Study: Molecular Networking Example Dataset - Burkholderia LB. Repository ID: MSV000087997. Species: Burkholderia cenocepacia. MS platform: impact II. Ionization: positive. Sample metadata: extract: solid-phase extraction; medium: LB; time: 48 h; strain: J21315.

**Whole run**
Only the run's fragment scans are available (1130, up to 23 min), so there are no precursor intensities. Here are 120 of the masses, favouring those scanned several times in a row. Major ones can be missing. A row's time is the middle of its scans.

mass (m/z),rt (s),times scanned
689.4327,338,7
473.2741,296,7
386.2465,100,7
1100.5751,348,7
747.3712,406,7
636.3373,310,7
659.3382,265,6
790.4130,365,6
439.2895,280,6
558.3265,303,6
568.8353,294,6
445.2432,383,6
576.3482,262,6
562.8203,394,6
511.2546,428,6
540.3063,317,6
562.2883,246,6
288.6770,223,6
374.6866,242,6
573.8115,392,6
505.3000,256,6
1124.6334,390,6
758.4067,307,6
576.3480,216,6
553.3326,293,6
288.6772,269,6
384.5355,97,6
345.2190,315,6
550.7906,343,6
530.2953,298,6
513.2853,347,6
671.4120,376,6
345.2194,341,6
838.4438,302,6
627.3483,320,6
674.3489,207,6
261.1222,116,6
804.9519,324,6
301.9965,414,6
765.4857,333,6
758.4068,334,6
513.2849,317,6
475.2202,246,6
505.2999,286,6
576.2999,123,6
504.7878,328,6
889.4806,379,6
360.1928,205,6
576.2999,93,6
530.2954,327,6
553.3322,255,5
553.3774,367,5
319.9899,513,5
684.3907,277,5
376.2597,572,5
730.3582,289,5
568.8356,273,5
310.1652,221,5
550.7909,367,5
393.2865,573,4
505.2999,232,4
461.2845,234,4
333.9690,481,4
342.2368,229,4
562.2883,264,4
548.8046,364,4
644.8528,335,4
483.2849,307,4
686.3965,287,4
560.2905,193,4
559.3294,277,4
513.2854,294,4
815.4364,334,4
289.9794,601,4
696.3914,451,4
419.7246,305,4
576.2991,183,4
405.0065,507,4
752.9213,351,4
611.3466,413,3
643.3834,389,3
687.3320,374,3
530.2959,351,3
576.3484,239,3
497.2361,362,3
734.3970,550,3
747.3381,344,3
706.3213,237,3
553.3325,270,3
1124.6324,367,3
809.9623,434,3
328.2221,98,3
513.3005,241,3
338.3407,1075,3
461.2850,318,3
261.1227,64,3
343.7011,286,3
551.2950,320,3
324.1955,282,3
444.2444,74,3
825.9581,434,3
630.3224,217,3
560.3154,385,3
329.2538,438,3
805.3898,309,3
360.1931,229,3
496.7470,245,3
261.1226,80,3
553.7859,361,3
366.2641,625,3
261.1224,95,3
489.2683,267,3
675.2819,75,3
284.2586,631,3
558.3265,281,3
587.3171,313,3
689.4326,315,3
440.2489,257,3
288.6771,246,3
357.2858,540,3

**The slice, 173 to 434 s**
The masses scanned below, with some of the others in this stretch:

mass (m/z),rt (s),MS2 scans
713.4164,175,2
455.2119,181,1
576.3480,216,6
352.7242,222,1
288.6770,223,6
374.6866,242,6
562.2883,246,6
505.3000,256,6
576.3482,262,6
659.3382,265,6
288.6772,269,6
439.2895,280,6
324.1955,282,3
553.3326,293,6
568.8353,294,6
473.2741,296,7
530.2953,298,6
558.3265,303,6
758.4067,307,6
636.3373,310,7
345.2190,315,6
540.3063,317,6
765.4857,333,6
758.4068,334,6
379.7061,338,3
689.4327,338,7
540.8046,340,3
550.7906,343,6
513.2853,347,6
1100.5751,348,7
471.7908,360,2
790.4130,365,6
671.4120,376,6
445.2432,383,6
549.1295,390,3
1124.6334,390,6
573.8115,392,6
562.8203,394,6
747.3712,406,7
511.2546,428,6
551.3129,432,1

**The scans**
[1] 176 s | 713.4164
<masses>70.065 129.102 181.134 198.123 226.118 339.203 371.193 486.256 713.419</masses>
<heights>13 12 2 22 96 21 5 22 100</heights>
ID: Ion formula probably C32H57N8O10+. (p = 0.59).
Fragment ions:
713.419 = C32H57N8O10+ precursor
226.118 = C10H16N3O3+
198.123 = C9H16N3O2+
129.102 = C6H13N2O+
70.065 = C4H8N+

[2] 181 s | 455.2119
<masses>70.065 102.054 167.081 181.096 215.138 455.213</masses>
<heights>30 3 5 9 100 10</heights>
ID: Composition C20H31N4O8+; not identified further. A better scan would help confirm this. (p = 0.93).
Fragment ions:
455.213 = C20H31N4O8+ precursor
215.138 = C10H19N2O3+
181.096 = C9H13N2O2+
167.081 = C8H11N2O2+
70.065 = C4H8N+

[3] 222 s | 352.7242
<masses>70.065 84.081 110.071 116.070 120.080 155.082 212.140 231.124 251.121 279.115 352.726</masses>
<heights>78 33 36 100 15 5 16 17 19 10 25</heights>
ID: Low-mass fragments fit 116.070 C5H10NO2+, 84.081 C5H10N+, 70.065 C4H8N+.

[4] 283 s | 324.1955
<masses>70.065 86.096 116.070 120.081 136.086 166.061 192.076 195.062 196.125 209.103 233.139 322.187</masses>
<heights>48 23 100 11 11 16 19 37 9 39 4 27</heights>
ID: Low-mass fragments fit 120.081 C8H10N+, 116.070 C5H10NO2+, 86.096 C5H12N+, 70.065 C4H8N+.

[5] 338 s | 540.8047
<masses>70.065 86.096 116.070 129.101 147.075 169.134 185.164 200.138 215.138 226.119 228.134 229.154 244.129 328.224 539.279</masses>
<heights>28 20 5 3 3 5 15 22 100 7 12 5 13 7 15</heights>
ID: Low-mass fragments fit 116.070 C5H10NO2+, 86.096 C5H12N+, 70.065 C4H8N+.

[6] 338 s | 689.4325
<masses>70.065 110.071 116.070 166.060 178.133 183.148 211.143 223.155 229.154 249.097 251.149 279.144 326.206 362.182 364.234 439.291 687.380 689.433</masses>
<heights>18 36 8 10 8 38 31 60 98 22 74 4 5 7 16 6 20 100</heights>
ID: Tentatively CC(C)CC(NC(=O)C1CCCN1C(=O)C(CC(C)C)NC(=O)C1CCCN1C(=O)C(CC(C)C)NC(=O)C(N)Cc1cnc[nH]1)C(=O)O or a related isomer (C34H56N8O7, [M+H]+). (p = 0.51).
Fragment ions:
689.433 = C34H57N8O7+ precursor
229.154 = C11H21N2O3+
211.143 = C11H19N2O2+
183.148 = C10H19N2O+
178.133 = C10H16N3+
166.060 = C7H8N3O2+
116.070 = C5H10NO2+
110.071 = C5H8N3+
70.065 = C4H8N+
Possible structures for C34H56N8O7 [M+H]+ (probability):
CC(C)CC(NC(=O)C1CCCN1C(=O)C(CC(C)C)NC(=O)C1CCCN1C(=O)C(CC(C)C)NC(=O)C(N)Cc1cnc[nH]1)C(=O)O, p=31%
CC(C)CC(N)C(=O)NC(Cc1cnc[nH]1)C(=O)NC(CC(C)C)C(=O)N1CCCC1C(=O)NC(CC(C)C)C(=O)N1CCCC1C(=O)O, p=4%
none of these, p=65%

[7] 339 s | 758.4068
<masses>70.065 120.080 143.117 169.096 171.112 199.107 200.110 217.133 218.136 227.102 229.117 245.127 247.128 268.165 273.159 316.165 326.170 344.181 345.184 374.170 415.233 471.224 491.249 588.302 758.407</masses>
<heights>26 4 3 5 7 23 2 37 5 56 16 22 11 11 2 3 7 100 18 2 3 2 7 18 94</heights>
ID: Ion C37H56N7O10+, likely [M+H]+ of C37H55N7O10; structure open. (p = 0.85).
Fragment ions:
758.407 = C37H56N7O10+ precursor
268.165 = C13H22N3O3+
245.127 = C14H17N2O2+
217.133 = C13H17N2O+
199.107 = C9H15N2O3+
171.112 = C8H15N2O2+
169.096 = C8H13N2O2+
70.065 = C4H8N+
Possible structures for C37H55N7O10 [M+H]+ (probability):
CC(NC(=O)C(N)C(C)C)C(=O)N1CCCC1C(=O)NC(Cc1ccccc1)C(=O)N1CCCC1C(=O)NC(CCC(=O)O)C(=O)NC(C(=O)O)C(C)C (in silico), p=22%
none of these, p=78%

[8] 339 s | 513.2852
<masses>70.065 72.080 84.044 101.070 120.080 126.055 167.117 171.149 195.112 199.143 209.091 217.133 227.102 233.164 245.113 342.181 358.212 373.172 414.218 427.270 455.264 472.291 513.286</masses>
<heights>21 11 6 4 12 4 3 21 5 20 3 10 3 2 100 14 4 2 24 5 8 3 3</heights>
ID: Low-mass fragments fit 72.080 C4H10N+, 70.065 C4H8N+.

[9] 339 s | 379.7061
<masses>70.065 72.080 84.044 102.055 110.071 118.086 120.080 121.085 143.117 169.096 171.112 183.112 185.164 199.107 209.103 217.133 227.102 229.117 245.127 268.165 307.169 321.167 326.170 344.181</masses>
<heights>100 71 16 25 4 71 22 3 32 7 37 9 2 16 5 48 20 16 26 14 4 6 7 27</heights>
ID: Low-mass fragments fit 118.086 C5H12NO2+, 102.055 C4H8NO2+, 72.080 C4H10N+, 70.065 C4H8N+.

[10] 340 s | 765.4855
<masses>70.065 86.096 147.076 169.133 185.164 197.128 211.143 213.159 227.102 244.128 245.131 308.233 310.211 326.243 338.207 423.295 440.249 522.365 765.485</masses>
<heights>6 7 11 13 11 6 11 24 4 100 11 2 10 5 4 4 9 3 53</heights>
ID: Ion C37H65N8O9+, likely [M+H]+ of C37H64N8O9; structure open. (p = 0.77).
Fragment ions:
765.485 = C37H65N8O9+ precursor
326.243 = C17H32N3O3+
310.211 = C16H28N3O3+
213.159 = C11H21N2O2+
211.143 = C11H19N2O2+
197.128 = C10H17N2O2+
185.164 = C10H21N2O+
169.133 = C9H17N2O+
147.076 = C5H11N2O3+
86.096 = C5H12N+
70.065 = C4H8N+

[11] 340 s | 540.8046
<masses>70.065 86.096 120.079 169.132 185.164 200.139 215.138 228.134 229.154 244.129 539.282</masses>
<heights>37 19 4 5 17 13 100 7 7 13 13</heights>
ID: Low-mass fragments fit 86.096 C5H12N+, 70.065 C4H8N+.

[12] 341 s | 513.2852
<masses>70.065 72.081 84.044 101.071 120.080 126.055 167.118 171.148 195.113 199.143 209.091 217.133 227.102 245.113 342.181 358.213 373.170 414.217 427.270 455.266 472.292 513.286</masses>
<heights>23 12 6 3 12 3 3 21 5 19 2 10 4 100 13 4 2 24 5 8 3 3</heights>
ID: Low-mass fragments fit 72.081 C4H10N+, 70.065 C4H8N+.

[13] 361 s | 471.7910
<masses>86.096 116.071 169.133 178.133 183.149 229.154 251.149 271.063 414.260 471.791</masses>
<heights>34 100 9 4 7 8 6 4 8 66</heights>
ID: Low-mass fragments fit 116.071 C5H10NO2+, 86.096 C5H12N+.

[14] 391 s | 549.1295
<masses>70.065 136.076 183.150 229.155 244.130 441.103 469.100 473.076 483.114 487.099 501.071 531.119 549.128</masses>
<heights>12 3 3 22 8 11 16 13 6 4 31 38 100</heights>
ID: Ranked ion formulas (unconfirmed): C28H25N2O8S+ 0.13. Precursor loses H2O to 531.119. Low-mass fragments fit 70.065 C4H8N+.

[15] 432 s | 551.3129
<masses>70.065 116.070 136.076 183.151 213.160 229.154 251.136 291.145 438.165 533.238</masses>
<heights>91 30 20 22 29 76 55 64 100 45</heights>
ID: Low-mass fragments fit 116.070 C5H10NO2+, 70.065 C4H8N+.

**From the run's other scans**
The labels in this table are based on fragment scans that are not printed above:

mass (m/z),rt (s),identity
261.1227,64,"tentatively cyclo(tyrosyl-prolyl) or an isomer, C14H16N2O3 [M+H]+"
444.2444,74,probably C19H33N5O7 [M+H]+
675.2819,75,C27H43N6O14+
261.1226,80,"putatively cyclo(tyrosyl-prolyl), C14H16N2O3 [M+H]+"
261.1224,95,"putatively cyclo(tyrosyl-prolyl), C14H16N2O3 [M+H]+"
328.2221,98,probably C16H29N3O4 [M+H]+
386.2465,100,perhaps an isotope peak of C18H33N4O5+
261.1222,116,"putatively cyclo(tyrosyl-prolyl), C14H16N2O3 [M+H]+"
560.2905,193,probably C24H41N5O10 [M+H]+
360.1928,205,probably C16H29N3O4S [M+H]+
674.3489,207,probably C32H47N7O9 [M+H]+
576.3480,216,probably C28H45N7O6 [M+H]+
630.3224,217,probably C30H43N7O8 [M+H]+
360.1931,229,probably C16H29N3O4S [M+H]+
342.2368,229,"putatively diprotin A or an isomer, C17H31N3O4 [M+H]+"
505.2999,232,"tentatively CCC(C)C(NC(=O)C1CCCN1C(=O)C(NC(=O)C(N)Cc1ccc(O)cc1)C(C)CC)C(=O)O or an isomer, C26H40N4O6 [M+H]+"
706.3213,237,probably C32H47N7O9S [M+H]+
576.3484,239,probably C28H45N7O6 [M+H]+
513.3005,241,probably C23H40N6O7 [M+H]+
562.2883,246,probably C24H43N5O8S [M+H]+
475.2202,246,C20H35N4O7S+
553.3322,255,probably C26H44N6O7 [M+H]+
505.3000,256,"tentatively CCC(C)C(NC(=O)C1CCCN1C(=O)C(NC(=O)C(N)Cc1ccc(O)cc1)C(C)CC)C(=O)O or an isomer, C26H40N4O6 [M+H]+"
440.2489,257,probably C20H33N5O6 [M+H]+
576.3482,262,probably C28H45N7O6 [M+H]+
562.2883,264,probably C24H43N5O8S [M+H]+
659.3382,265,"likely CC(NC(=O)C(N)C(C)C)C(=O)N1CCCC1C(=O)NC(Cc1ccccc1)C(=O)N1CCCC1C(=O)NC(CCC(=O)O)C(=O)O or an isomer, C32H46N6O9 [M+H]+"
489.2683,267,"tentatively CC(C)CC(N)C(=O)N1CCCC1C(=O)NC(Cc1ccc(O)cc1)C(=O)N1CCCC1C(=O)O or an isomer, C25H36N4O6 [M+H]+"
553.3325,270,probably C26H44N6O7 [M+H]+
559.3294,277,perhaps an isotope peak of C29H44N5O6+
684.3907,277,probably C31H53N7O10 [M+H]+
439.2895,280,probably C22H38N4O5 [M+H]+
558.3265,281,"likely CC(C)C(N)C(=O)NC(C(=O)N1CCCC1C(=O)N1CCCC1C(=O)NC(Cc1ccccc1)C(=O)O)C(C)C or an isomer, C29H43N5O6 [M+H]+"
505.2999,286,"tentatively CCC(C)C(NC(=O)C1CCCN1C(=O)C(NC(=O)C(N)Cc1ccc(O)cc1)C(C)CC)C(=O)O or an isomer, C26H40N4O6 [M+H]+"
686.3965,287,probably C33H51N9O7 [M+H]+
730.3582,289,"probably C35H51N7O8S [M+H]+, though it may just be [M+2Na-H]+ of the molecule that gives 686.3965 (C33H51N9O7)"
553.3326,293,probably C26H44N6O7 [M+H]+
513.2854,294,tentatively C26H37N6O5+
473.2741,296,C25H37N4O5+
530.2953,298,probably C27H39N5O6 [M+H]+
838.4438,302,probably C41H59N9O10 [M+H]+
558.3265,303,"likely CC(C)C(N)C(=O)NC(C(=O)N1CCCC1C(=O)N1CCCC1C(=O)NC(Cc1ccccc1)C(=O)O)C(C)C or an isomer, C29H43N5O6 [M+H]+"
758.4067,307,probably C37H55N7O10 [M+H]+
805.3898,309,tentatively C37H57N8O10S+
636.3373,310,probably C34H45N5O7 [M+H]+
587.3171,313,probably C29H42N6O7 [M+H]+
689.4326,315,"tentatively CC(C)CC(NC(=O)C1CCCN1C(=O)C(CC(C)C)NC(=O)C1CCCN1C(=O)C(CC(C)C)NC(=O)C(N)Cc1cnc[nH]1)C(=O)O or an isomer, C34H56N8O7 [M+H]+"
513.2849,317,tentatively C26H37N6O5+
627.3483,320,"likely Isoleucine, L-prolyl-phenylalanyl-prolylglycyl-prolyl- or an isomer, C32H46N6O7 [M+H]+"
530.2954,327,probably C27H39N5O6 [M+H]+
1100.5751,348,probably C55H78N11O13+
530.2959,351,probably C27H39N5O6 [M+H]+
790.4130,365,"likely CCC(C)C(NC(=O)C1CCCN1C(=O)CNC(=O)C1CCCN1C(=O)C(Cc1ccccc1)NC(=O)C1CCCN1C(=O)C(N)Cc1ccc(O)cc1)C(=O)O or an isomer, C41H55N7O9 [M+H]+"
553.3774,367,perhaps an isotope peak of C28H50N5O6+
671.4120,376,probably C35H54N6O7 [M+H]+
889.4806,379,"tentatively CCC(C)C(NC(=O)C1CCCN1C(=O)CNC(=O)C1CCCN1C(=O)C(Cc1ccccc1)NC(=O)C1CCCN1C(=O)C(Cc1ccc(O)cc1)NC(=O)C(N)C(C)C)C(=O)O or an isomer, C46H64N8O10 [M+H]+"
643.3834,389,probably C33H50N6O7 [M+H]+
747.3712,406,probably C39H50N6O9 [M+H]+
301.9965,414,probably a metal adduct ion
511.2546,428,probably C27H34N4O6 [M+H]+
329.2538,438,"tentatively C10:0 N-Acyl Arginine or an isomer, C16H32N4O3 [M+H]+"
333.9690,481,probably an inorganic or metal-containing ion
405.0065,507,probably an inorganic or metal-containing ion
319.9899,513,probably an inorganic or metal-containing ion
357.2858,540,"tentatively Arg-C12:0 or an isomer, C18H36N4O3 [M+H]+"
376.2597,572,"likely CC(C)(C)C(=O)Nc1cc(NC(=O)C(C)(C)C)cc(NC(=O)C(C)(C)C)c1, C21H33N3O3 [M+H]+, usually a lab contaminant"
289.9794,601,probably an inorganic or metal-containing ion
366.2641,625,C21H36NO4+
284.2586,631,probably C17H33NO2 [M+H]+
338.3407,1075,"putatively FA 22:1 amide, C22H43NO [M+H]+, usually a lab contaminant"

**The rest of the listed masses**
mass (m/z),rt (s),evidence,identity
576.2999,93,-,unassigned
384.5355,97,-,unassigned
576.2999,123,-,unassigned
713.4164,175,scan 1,tentatively C32H57N8O10+
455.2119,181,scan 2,probably C20H31N4O8+
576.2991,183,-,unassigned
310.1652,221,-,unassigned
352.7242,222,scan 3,unassigned
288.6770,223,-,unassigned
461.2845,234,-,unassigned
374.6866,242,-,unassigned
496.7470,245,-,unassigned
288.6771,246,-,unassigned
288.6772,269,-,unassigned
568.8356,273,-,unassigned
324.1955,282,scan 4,unassigned
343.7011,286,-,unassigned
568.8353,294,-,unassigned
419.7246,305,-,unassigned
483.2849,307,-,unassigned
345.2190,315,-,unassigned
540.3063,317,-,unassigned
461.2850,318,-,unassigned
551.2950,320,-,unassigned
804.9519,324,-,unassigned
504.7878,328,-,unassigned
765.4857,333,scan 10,probably C37H64N8O9 [M+H]+
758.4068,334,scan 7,probably C37H55N7O10 [M+H]+
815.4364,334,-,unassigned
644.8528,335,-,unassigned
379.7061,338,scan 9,unassigned
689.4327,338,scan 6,"tentatively CC(C)CC(NC(=O)C1CCCN1C(=O)C(CC(C)C)NC(=O)C1CCCN1C(=O)C(CC(C)C)NC(=O)C(N)Cc1cnc[nH]1)C(=O)O or an isomer, C34H56N8O7 [M+H]+"
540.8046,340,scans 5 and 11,unassigned
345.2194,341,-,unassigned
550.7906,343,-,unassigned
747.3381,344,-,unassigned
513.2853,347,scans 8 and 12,unassigned
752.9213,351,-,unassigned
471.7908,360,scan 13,unassigned
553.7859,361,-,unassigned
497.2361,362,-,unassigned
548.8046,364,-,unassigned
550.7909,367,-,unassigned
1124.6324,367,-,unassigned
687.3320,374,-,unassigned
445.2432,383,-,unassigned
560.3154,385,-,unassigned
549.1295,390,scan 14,unassigned
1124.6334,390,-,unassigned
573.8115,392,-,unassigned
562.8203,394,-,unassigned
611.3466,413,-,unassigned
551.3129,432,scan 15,unassigned
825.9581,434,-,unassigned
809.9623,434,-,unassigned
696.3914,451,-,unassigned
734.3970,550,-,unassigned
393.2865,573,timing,"probably [M+NH4]+ of the molecule that gives 376.2597 (C21H33N3O3), usually a lab contaminant"

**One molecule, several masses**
- At 572 s, 2 masses probably come from one molecule, likely CC(C)(C)C(=O)Nc1cc(NC(=O)C(C)(C)C)cc(NC(=O)C(C)(C)C)c1 (C21H33N3O3), usually a lab contaminant: 376.2597 [M+H]+ and 393.2865 [M+NH4]+.